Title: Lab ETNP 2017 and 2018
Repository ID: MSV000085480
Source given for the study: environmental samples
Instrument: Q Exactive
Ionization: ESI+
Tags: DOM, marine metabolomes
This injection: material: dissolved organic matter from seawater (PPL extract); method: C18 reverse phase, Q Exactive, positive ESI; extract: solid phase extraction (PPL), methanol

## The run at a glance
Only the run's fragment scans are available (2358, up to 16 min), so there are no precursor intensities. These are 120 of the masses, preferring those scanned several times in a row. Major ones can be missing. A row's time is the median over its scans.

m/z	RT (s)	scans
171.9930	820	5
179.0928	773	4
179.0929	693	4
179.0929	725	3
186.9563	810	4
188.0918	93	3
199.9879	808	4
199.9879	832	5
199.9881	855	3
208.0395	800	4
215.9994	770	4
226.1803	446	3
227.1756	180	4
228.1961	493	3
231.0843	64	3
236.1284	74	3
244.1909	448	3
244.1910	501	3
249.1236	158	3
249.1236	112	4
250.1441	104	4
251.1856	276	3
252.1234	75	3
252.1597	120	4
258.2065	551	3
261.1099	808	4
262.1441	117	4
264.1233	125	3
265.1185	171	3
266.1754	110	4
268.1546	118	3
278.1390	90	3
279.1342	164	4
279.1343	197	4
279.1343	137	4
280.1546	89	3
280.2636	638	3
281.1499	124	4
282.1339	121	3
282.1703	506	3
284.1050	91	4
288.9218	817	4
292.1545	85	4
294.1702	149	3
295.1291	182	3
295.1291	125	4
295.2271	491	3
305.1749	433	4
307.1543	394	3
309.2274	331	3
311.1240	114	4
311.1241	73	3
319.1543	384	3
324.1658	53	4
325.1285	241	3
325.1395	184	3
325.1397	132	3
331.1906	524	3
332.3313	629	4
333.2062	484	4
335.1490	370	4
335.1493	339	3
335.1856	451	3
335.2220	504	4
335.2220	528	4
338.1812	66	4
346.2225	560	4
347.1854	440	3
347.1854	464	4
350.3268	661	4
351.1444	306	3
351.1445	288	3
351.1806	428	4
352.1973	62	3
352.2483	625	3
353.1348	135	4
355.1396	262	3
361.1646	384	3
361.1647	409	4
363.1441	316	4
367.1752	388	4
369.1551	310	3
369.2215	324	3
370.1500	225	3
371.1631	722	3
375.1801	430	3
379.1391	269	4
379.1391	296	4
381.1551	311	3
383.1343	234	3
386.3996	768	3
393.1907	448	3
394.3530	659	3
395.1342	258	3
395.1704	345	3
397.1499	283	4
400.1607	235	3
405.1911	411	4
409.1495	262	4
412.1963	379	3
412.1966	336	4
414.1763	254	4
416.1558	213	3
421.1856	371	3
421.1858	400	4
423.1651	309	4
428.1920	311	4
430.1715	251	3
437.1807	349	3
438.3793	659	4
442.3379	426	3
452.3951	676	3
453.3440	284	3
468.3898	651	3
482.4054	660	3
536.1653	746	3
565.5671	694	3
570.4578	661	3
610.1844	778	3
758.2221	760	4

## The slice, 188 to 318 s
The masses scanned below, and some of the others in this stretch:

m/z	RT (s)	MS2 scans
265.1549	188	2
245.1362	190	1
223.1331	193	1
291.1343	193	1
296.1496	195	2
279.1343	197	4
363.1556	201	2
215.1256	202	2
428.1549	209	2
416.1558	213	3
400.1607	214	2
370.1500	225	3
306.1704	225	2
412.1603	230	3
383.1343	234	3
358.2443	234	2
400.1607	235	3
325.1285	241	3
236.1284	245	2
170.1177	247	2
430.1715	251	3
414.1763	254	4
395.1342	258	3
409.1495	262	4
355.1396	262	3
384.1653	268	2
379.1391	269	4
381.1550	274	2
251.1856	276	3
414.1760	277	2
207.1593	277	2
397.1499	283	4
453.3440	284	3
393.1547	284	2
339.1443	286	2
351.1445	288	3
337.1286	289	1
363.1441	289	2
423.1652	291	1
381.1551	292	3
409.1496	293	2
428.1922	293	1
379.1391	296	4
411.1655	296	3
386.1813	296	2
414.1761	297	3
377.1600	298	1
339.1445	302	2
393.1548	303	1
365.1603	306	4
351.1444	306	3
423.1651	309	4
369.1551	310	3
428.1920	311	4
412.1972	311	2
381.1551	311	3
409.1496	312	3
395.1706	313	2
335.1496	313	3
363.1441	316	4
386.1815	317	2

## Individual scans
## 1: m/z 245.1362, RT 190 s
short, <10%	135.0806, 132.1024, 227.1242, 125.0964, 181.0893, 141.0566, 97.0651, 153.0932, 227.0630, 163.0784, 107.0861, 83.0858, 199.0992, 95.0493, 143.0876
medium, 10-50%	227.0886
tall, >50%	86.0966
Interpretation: Small ions: 86.0966 C5H12N+. Commonly read as 86.0966 (leucine or isoleucine immonium), though other structures fit.

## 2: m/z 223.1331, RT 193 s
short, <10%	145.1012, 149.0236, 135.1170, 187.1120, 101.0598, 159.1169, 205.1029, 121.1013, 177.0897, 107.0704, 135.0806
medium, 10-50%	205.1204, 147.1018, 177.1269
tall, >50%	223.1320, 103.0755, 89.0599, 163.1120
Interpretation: Ion formula C13H19O3+; adduct and structure open.
Peak formulas, by exact mass: 101.0598 C5H9O2+ (C8H10O lost); 103.0755 C5H11O2+ (C8H8O lost); 107.0704 C4H11O3+ (C9H8 lost); 121.1013 C9H13+ (C4H6O3 lost); 135.0806 C9H11O+ (C4H8O2 lost); 135.1170 C10H15+ (C3H4O3 lost); 145.1012 C11H13+ (C2H6O3 lost); 147.1018 C7H15O3+ (C6H4 lost); 159.1169 C12H15+ (CH2O2 + H2O lost); 163.1120 C11H15O+ (C2H4O2 lost); 177.1269 C12H17O+ (CH2O2 lost); 187.1120 C13H15O+ (2 H2O lost); 223.1320 precursor

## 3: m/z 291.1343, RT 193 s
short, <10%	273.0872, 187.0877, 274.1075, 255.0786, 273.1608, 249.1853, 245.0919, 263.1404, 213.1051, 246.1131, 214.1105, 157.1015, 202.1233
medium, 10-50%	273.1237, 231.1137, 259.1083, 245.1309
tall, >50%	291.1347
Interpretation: Ion formula C15H19N2O4+; adduct and structure open.
Peak formulas, by exact mass: 157.1015 C12H13+ (C3H6N2O4 lost); 187.0877 C11H11N2O+ (C4H8O3 lost); 202.1233 C13H16NO+ (C2H3NO3 lost); 231.1137 C13H15N2O2+ (C2H4O2 lost); 245.0919 C13H13N2O3+ (C2H6O lost); 246.1131 C14H16NO3+ (CH3NO lost); 259.1083 C14H15N2O3+ (CH4O lost); 273.1237 C15H17N2O3+ (H2O lost); 274.1075 C15H16NO4+ (NH3 lost); 291.1347 precursor

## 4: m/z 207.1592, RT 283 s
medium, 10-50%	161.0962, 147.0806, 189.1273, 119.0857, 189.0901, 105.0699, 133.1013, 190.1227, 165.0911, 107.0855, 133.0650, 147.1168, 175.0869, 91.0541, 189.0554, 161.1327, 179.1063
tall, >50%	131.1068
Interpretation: Likely formula C10H22O4 ([M+H]+, ion C10H23O4+).

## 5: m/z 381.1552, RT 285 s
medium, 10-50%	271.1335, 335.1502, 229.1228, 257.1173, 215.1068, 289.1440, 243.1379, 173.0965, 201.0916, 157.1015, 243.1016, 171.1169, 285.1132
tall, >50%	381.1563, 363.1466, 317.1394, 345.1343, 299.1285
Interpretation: Likely formula C19H24O8 ([M+H]+, ion C19H25O8+).
Peak formulas, by exact mass: 157.1015 C12H13+; 171.1169 C13H15+; 173.0965 C12H13O+; 201.0916 C13H13O2+ (C6H12O6 lost); 215.1068 C14H15O2+ (C5H10O6 lost); 229.1228 C15H17O2+ (C4H8O6 lost); 243.1016 C15H15O3+ (C4H10O5 lost); 243.1379 C16H19O2+ (C3H6O6 lost); 257.1173 C16H17O3+ (C3H8O5 lost); 271.1335 C17H19O3+ (C2H6O5 lost); 285.1132 C17H17O4+; 289.1440 C17H21O4+ (C2H4O4 lost); 299.1285 C18H19O4+; 317.1394 C18H21O5+ (CH2O2 + H2O lost); 335.1502 C18H23O6+ (CH2O2 lost); 345.1343 C19H21O6+ (2 H2O lost); 381.1563 precursor

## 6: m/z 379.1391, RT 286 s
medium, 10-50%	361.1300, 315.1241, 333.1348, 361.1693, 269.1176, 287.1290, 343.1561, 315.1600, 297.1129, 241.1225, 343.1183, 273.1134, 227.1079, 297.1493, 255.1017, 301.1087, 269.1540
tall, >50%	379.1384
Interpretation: Ion formula C19H23O8+; adduct and structure open.
Peak formulas, by exact mass: 241.1225 C16H17O2+ (C3H6O6 lost); 255.1017 C16H15O3+ (C3H8O5 lost); 269.1176 C17H17O3+ (C2H6O5 lost); 273.1134 C16H17O4+ (C3H6O4 lost); 287.1290 C17H19O4+ (C2H4O4 lost); 297.1129 C18H17O4+; 315.1241 C18H19O5+ (CH2O2 + H2O lost); 333.1348 C18H21O6+ (CH2O2 lost); 343.1183 C19H19O6+ (2 H2O lost); 379.1384 precursor

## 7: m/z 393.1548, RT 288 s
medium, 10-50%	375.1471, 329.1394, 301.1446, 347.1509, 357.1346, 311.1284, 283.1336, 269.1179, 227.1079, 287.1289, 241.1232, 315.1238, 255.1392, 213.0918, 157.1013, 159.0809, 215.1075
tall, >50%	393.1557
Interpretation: Ion formula C20H25O8+; adduct and structure open.
Peak formulas, by exact mass: 157.1013 C12H13+; 159.0809 C11H11O+; 213.0918 C14H13O2+ (C6H12O6 lost); 215.1075 C14H15O2+ (C6H10O6 lost); 227.1079 C15H15O2+ (C5H10O6 lost); 241.1232 C16H17O2+ (C4H8O6 lost); 255.1392 C17H19O2+ (C3H6O6 lost); 269.1179 C17H17O3+ (C3H8O5 lost); 283.1336 C18H19O3+ (C2H6O5 lost); 287.1289 C17H19O4+ (C3H6O4 lost); 301.1446 C18H21O4+ (C2H4O4 lost); 311.1284 C19H19O4+; 315.1238 C18H19O5+ (C2H6O3 lost); 329.1394 C19H21O5+ (CH2O2 + H2O lost); 357.1346 C20H21O6+ (2 H2O lost); 393.1557 precursor

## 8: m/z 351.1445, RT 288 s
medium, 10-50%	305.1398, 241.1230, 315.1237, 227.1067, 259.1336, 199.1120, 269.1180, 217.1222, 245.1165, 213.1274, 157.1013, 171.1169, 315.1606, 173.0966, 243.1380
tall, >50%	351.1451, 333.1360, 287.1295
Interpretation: Likely formula C18H22O7 ([M+H]+, ion C18H23O7+).
Peak formulas, by exact mass: 157.1013 C12H13+ (C6H10O7 lost); 171.1169 C13H15+ (C5H8O7 lost); 173.0966 C12H13O+ (C6H10O6 lost); 199.1120 C14H15O+ (C4H8O6 lost); 213.1274 C15H17O+ (C3H6O6 lost); 217.1222 C14H17O2+ (C4H6O5 lost); 227.1067 C15H15O2+ (C3H8O5 lost); 241.1230 C16H17O2+ (C2H6O5 lost); 243.1380 C16H19O2+ (C2H4O5 lost); 245.1165 C15H17O3+ (C3H6O4 lost); 259.1336 C16H19O3+ (C2H4O4 lost); 269.1180 C17H17O3+; 315.1237 C18H19O5+ (2 H2O lost); 351.1451 precursor

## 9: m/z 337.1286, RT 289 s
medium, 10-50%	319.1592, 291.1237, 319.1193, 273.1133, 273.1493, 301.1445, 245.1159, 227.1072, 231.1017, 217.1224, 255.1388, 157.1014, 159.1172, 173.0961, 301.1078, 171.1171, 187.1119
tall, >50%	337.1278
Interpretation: Best ion formula, uncertain: C17H21O7+.
Peak formulas, by exact mass: 157.1014 C12H13+ (C5H8O7 lost); 159.1172 C12H15+ (C5H6O7 lost); 171.1171 C13H15+ (C4H6O7 lost); 173.0961 C12H13O+ (C5H8O6 lost); 187.1119 C13H15O+ (C4H6O6 lost); 217.1224 C14H17O2+ (C3H4O5 lost); 227.1072 C15H15O2+ (C2H6O5 lost); 231.1017 C14H15O3+ (C3H6O4 lost); 273.1133 C16H17O4+ (CH2O2 + H2O lost); 291.1237 C16H19O5+ (CH2O2 lost); 301.1078 C17H17O5+ (2 H2O lost); 337.1278 precursor

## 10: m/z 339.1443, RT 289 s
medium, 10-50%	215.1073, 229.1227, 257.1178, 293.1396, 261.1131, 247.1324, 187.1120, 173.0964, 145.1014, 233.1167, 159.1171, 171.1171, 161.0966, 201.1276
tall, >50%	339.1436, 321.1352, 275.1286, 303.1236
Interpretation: Likely formula C17H22O7 ([M+H]+, ion C17H23O7+).
Peak formulas, by exact mass: 145.1014 C11H13+ (C6H10O7 lost); 159.1171 C12H15+ (C5H8O7 lost); 161.0966 C11H13O+ (C6H10O6 lost); 171.1171 C13H15+ (C4H8O7 lost); 173.0964 C12H13O+ (C5H10O6 lost); 187.1120 C13H15O+ (C4H8O6 lost); 201.1276 C14H17O+ (C3H6O6 lost); 215.1073 C14H15O2+ (C3H8O5 lost); 229.1227 C15H17O2+ (C2H6O5 lost); 233.1167 C14H17O3+ (C3H6O4 lost); 247.1324 C15H19O3+ (C2H4O4 lost); 257.1178 C16H17O3+; 261.1131 C15H17O4+ (C2H6O3 lost); 275.1286 C16H19O4+ (CH2O2 + H2O lost); 293.1396 C16H21O5+ (CH2O2 lost); 303.1236 C17H19O5+ (2 H2O lost); 339.1436 precursor

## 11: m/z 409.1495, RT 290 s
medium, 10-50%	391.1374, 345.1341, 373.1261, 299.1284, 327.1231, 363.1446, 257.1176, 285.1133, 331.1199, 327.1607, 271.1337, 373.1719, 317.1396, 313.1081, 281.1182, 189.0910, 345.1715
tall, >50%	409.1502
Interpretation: Ion formula C20H25O9+; adduct and structure open.
Peak formulas, by exact mass: 189.0910 C12H13O2+; 257.1176 C16H17O3+ (C4H8O6 lost); 271.1337 C17H19O3+ (C3H6O6 lost); 281.1182 C18H17O3+; 285.1133 C17H17O4+ (C3H8O5 lost); 299.1284 C18H19O4+ (C2H6O5 lost); 313.1081 C18H17O5+; 317.1396 C18H21O5+ (C2H4O4 lost); 327.1231 C19H19O5+; 345.1341 C19H21O6+ (CH2O2 + H2O lost); 363.1446 C19H23O7+ (CH2O2 lost); 409.1502 precursor

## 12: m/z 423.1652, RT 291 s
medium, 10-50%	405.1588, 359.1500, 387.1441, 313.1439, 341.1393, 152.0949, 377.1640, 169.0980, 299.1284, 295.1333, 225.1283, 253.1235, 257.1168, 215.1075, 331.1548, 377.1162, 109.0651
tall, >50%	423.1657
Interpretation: Likely formula C21H26O9 ([M+H]+, ion C21H27O9+). Likely class: Prenol lipids.
Peak formulas, by exact mass: 109.0651 C7H9O+; 215.1075 C14H15O2+; 225.1283 C16H17O+ (C5H10O8 lost); 253.1235 C17H17O2+ (C4H10O7 lost); 257.1168 C16H17O3+ (C5H10O6 lost); 295.1333 C19H19O3+; 299.1284 C18H19O4+ (C3H8O5 lost); 313.1439 C19H21O4+ (C2H6O5 lost); 331.1548 C19H23O5+ (C2H4O4 lost); 341.1393 C20H21O5+; 359.1500 C20H23O6+ (CH2O2 + H2O lost); 387.1441 C21H23O7+ (2 H2O lost); 423.1657 precursor

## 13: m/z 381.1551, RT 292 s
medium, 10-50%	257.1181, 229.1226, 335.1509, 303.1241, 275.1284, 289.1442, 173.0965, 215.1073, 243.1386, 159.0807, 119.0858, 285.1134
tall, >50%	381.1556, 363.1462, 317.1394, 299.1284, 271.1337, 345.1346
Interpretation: Likely formula C19H24O8 ([M+H]+, ion C19H25O8+).
Peak formulas, by exact mass: 119.0858 C9H11+; 159.0807 C11H11O+; 173.0965 C12H13O+; 215.1073 C14H15O2+ (C5H10O6 lost); 229.1226 C15H17O2+ (C4H8O6 lost); 243.1386 C16H19O2+ (C3H6O6 lost); 257.1181 C16H17O3+ (C3H8O5 lost); 271.1337 C17H19O3+ (C2H6O5 lost); 275.1284 C16H19O4+ (C3H6O4 lost); 285.1134 C17H17O4+; 289.1442 C17H21O4+ (C2H4O4 lost); 299.1284 C18H19O4+; 303.1241 C17H19O5+ (C2H6O3 lost); 317.1394 C18H21O5+ (CH2O2 + H2O lost); 345.1346 C19H21O6+ (2 H2O lost); 381.1556 precursor

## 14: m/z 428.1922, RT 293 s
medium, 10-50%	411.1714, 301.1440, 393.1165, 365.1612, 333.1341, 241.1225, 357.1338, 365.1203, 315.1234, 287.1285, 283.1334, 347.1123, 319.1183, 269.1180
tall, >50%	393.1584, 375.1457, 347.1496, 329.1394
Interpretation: Likely formula C20H26O9 ([M+NH4]+, ion C20H30NO9+).
Peak formulas, by exact mass: 269.1180 C17H17O3+; 283.1334 C18H19O3+; 287.1285 C17H19O4+; 301.1440 C18H21O4+; 315.1234 C18H19O5+; 319.1183 C17H19O6+; 329.1394 C19H21O5+; 333.1341 C18H21O6+; 347.1123 C18H19O7+; 347.1496 C19H23O6+; 357.1338 C20H21O6+

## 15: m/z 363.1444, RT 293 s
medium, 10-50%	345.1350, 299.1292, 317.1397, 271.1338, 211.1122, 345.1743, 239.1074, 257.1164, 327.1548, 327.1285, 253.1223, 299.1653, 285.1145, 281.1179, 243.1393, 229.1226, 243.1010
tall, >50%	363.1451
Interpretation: Appears at about the same time as scan 5, and the two masses fit one molecule, C19H24O8, as [M+H]+ there and [M+H-H2O]+ here. The ion is then C19H23O7+.
Peak formulas, by exact mass: 211.1122 C15H15O+ (C4H8O6 lost); 229.1226 C15H17O2+ (C4H6O5 lost); 239.1074 C16H15O2+ (C3H8O5 lost); 243.1010 C15H15O3+ (C4H8O4 lost); 253.1223 C17H17O2+ (C2H6O5 lost); 271.1338 C17H19O3+ (C2H4O4 lost); 281.1179 C18H17O3+; 299.1292 C18H19O4+ (CH2O2 + H2O lost); 317.1397 C18H21O5+ (CH2O2 lost); 363.1451 precursor

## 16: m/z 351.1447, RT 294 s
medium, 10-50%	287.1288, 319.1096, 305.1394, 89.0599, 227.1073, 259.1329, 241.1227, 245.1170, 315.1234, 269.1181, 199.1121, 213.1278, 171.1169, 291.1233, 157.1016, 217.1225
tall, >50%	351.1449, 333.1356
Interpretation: Likely formula C18H22O7 ([M+H]+, ion C18H23O7+).
Peak formulas, by exact mass: 89.0599 C4H9O2+; 157.1016 C12H13+ (C6H10O7 lost); 171.1169 C13H15+ (C5H8O7 lost); 199.1121 C14H15O+ (C4H8O6 lost); 213.1278 C15H17O+ (C3H6O6 lost); 217.1225 C14H17O2+ (C4H6O5 lost); 227.1073 C15H15O2+ (C3H8O5 lost); 241.1227 C16H17O2+ (C2H6O5 lost); 245.1170 C15H17O3+ (C3H6O4 lost); 259.1329 C16H19O3+ (C2H4O4 lost); 269.1181 C17H17O3+; 287.1288 C17H19O4+ (CH2O2 + H2O lost); 291.1233 C16H19O5+ (C2H4O2 lost); 305.1394 C17H21O5+ (CH2O2 lost); 315.1234 C18H19O5+ (2 H2O lost); 351.1449 precursor

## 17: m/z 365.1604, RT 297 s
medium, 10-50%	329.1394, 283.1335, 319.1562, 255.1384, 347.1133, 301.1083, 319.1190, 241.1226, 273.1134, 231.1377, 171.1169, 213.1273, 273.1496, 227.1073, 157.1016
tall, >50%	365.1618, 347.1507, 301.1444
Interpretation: Likely formula C19H24O7 ([M+H]+, ion C19H25O7+).
Peak formulas, by exact mass: 157.1016 C12H13+; 171.1169 C13H15+ (C6H10O7 lost); 213.1273 C15H17O+ (C4H8O6 lost); 227.1073 C15H15O2+ (C4H10O5 lost); 231.1377 C15H19O2+ (C4H6O5 lost); 241.1226 C16H17O2+ (C3H8O5 lost); 255.1384 C17H19O2+ (C2H6O5 lost); 273.1496 C17H21O3+ (C2H4O4 lost); 283.1335 C18H19O3+; 301.1083 C17H17O5+; 301.1444 C18H21O4+ (CH2O2 + H2O lost); 319.1190 C17H19O6+ (C2H6O lost); 329.1394 C19H21O5+ (2 H2O lost); 365.1618 precursor

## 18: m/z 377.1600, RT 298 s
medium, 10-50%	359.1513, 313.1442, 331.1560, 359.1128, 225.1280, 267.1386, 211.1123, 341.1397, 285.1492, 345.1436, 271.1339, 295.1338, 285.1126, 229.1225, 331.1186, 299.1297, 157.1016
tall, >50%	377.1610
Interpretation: Likely formula C20H24O7 ([M+H]+, ion C20H25O7+).
Ranked candidates for C20H24O7 [M+H]+: Ailanthone, C=C1C(O)C2(O)OCC34C(CC5C(C)=CC(=O)C(O)C5(C)C23)OC(=O)CC14: 0.07; CC1C(=O)OC2CC34C5CC(C(C)(C)C)C36CC(=O)OC6OC4(C(=O)O5)C21: 0.05; Shinjudilactone, CC1=CC(=O)C(O)C2(C)C1CC1OC(=O)CC3C(C)C4(O)C(=O)OCC13C42: 0.05; something else: 0.83
Peak formulas, by exact mass: 157.1016 C12H13+; 211.1123 C15H15O+ (C5H10O6 lost); 225.1280 C16H17O+ (C4H8O6 lost); 229.1225 C15H17O2+ (C5H8O5 lost); 267.1386 C18H19O2+ (C2H6O5 lost); 271.1339 C17H19O3+ (C3H6O4 lost); 285.1126 C17H17O4+ (C3H8O3 lost); 285.1492 C18H21O3+ (C2H4O4 lost); 295.1338 C19H19O3+; 313.1442 C19H21O4+ (CH2O2 + H2O lost); 331.1186 C18H19O6+ (C2H6O lost); 341.1397 C20H21O5+ (2 H2O lost); 377.1610 precursor

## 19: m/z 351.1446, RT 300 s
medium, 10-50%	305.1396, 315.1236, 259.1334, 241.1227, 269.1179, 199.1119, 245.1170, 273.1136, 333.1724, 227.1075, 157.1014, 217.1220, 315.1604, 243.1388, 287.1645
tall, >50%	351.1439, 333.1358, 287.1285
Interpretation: Likely formula C18H22O7 ([M+H]+, ion C18H23O7+).
Peak formulas, by exact mass: 157.1014 C12H13+ (C6H10O7 lost); 199.1119 C14H15O+ (C4H8O6 lost); 217.1220 C14H17O2+ (C4H6O5 lost); 227.1075 C15H15O2+ (C3H8O5 lost); 241.1227 C16H17O2+ (C2H6O5 lost); 243.1388 C16H19O2+ (C2H4O5 lost); 245.1170 C15H17O3+ (C3H6O4 lost); 259.1334 C16H19O3+ (C2H4O4 lost); 269.1179 C17H17O3+; 287.1285 C17H19O4+ (CH2O2 + H2O lost); 305.1396 C17H21O5+ (CH2O2 lost); 315.1236 C18H19O5+ (2 H2O lost); 351.1439 precursor

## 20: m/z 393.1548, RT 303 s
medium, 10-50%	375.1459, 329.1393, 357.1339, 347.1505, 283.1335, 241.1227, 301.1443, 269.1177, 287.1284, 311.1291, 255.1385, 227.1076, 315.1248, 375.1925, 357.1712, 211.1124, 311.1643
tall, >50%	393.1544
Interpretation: Ion formula C20H25O8+; adduct and structure open.
Peak formulas, by exact mass: 211.1124 C15H15O+ (C5H10O7 lost); 227.1076 C15H15O2+ (C5H10O6 lost); 241.1227 C16H17O2+ (C4H8O6 lost); 255.1385 C17H19O2+ (C3H6O6 lost); 269.1177 C17H17O3+ (C3H8O5 lost); 283.1335 C18H19O3+ (C2H6O5 lost); 287.1284 C17H19O4+ (C3H6O4 lost); 301.1443 C18H21O4+ (C2H4O4 lost); 311.1291 C19H19O4+; 329.1393 C19H21O5+ (CH2O2 + H2O lost); 347.1505 C19H23O6+ (CH2O2 lost); 357.1339 C20H21O6+ (2 H2O lost); 393.1544 precursor

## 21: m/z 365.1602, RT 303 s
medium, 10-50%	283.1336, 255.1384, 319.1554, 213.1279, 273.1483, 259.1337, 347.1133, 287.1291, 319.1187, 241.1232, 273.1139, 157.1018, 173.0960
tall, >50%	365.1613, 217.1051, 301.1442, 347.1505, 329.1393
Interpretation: Likely formula C19H24O7 ([M+H]+, ion C19H25O7+).
Peak formulas, by exact mass: 157.1018 C12H13+; 173.0960 C12H13O+ (C7H12O6 lost); 213.1279 C15H17O+ (C4H8O6 lost); 241.1232 C16H17O2+ (C3H8O5 lost); 255.1384 C17H19O2+ (C2H6O5 lost); 259.1337 C16H19O3+ (C3H6O4 lost); 273.1483 C17H21O3+ (C2H4O4 lost); 283.1336 C18H19O3+; 287.1291 C17H19O4+ (C2H6O3 lost); 301.1442 C18H21O4+ (CH2O2 + H2O lost); 319.1187 C17H19O6+ (C2H6O lost); 319.1554 C18H23O5+ (CH2O2 lost); 329.1393 C19H21O5+ (2 H2O lost); 347.1505 C19H23O6+ (H2O lost); 365.1613 precursor

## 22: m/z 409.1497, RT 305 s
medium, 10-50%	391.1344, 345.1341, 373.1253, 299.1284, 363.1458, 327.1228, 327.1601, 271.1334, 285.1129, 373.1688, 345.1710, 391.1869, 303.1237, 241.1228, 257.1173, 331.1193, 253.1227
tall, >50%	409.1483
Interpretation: Ion formula C20H25O9+; adduct and structure open.
Peak formulas, by exact mass: 241.1228 C16H17O2+ (C4H8O7 lost); 253.1227 C17H17O2+ (C3H8O7 lost); 257.1173 C16H17O3+ (C4H8O6 lost); 271.1334 C17H19O3+ (C3H6O6 lost); 285.1129 C17H17O4+ (C3H8O5 lost); 299.1284 C18H19O4+ (C2H6O5 lost); 303.1237 C17H19O5+ (C3H6O4 lost); 327.1228 C19H19O5+; 345.1341 C19H21O6+ (CH2O2 + H2O lost); 409.1483 precursor

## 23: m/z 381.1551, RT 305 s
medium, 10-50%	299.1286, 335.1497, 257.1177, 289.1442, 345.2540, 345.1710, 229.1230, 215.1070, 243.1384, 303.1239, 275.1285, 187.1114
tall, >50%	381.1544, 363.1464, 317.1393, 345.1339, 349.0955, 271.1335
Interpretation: Likely formula C19H24O8 ([M+H]+, ion C19H25O8+).
Peak formulas, by exact mass: 187.1114 C13H15O+ (C6H10O7 lost); 215.1070 C14H15O2+ (C5H10O6 lost); 229.1230 C15H17O2+ (C4H8O6 lost); 243.1384 C16H19O2+ (C3H6O6 lost); 257.1177 C16H17O3+ (C3H8O5 lost); 271.1335 C17H19O3+ (C2H6O5 lost); 275.1285 C16H19O4+ (C3H6O4 lost); 289.1442 C17H21O4+ (C2H4O4 lost); 299.1286 C18H19O4+; 303.1239 C17H19O5+ (C2H6O3 lost); 317.1393 C18H21O5+ (CH2O2 + H2O lost); 335.1497 C18H23O6+ (CH2O2 lost); 345.1339 C19H21O6+ (2 H2O lost); 381.1544 precursor

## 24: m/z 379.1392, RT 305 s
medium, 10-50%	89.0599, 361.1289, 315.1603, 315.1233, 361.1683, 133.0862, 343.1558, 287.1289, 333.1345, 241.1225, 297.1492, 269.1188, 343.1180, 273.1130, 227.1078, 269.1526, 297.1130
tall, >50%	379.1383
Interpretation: Likely formula C19H22O8 ([M+H]+, ion C19H23O8+).
Peak formulas, by exact mass: 89.0599 C4H9O2+; 133.0862 C6H13O3+; 227.1078 C15H15O2+ (C4H8O6 lost); 241.1225 C16H17O2+ (C3H6O6 lost); 273.1130 C16H17O4+ (C3H6O4 lost); 287.1289 C17H19O4+ (C2H4O4 lost); 297.1130 C18H17O4+; 315.1233 C18H19O5+ (CH2O2 + H2O lost); 333.1345 C18H21O6+ (CH2O2 lost); 343.1180 C19H19O6+ (2 H2O lost); 361.1289 C19H21O7+ (H2O lost); 379.1383 precursor

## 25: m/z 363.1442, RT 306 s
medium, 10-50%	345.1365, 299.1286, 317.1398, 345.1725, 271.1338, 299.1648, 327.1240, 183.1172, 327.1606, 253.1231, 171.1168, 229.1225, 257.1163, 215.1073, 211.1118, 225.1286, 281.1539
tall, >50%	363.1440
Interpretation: Appears at about the same time as scan 23, and together they fit one molecule, C19H24O8, as [M+H]+ there and [M+H-H2O]+ here. The ion is then C19H23O7+.
Peak formulas, by exact mass: 171.1168 C13H15+ (C6H8O7 lost); 183.1172 C14H15+ (C5H8O7 lost); 211.1118 C15H15O+ (C4H8O6 lost); 215.1073 C14H15O2+ (C5H8O5 lost); 225.1286 C16H17O+ (C3H6O6 lost); 229.1225 C15H17O2+ (C4H6O5 lost); 253.1231 C17H17O2+ (C2H6O5 lost); 271.1338 C17H19O3+ (C2H4O4 lost); 299.1286 C18H19O4+ (CH2O2 + H2O lost); 317.1398 C18H21O5+ (CH2O2 lost); 327.1240 C19H19O5+ (2 H2O lost); 363.1440 precursor

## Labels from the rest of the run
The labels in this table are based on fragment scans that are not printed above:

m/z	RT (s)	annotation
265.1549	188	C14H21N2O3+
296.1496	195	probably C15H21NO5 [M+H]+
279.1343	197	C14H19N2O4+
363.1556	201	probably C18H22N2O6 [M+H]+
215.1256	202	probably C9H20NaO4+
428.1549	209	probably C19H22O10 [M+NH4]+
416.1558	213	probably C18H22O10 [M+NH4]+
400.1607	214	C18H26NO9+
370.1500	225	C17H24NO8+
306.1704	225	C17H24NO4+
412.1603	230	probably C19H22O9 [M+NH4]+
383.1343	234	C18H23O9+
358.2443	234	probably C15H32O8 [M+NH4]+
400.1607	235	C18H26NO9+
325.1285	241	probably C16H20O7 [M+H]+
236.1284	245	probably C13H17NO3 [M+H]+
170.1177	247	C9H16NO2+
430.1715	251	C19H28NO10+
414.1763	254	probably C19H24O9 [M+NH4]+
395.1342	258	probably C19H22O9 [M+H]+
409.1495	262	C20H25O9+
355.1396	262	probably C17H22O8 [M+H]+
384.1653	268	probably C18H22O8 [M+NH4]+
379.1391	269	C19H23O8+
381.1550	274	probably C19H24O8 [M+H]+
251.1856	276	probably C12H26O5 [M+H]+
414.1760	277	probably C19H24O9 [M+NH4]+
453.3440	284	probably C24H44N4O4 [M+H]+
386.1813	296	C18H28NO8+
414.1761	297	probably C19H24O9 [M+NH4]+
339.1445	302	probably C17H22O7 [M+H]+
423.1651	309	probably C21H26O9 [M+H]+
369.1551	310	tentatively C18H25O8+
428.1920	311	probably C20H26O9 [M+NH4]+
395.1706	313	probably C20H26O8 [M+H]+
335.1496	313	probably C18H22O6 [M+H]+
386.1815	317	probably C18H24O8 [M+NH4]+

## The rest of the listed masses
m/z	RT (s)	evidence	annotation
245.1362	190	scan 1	unknown
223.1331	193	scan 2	C13H19O3+
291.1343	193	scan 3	C15H19N2O4+
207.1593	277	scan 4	probably C10H22O4 [M+H]+
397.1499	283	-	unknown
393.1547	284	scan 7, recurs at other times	C20H25O8+ (perhaps background, or a peak's tail)
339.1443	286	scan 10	probably C17H22O7 [M+H]+
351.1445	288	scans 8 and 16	probably C18H22O7 [M+H]+
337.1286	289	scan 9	tentatively C17H21O7+
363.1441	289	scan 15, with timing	probably [M+H-H2O]+ of the molecule that gives 381.1551 (C19H24O8)
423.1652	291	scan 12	probably C21H26O9 [M+H]+
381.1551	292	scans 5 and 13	probably C19H24O8 [M+H]+
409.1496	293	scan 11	C20H25O9+
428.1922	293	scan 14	probably C20H26O9 [M+NH4]+
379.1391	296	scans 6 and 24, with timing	probably [M+H-H2O]+ of the molecule that gives 414.1761 (C19H24O9)
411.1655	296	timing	probably [M+H]+ of the molecule that gives 428.1922 (C20H26O9)
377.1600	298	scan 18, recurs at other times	probably C20H24O7 [M+H]+ (perhaps background, or a peak's tail)
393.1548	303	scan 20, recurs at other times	C20H25O8+ (perhaps background, or a peak's tail)
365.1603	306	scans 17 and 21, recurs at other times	probably C19H24O7 [M+H]+ (perhaps background, or a peak's tail)
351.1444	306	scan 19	probably C18H22O7 [M+H]+
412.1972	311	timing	probably [M+NH4]+ of the molecule that gives 395.1706 (C20H26O8)
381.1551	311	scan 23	probably C19H24O8 [M+H]+
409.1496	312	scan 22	C20H25O9+
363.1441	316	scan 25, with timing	probably [M+H-H2O]+ of the molecule that gives 381.1551 (C19H24O8)

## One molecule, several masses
- At 292 s, 2 masses probably come from one molecule, C19H24O8: 381.1551 [M+H]+ and 363.1441 [M+H-H2O]+.
- At 293 s, 2 masses probably come from one molecule, C20H26O9: 428.1922 [M+NH4]+ and 411.1655 [M+H]+.
- At 297 s, 2 masses probably come from one molecule, C19H24O9: 414.1761 [M+NH4]+ and 379.1391 [M+H-H2O]+.
- At 311 s, 2 masses probably come from one molecule, C19H24O8: 381.1551 [M+H]+ and 363.1441 [M+H-H2O]+.
- At 313 s, 2 masses probably come from one molecule, C20H26O8: 395.1706 [M+H]+ and 412.1972 [M+NH4]+.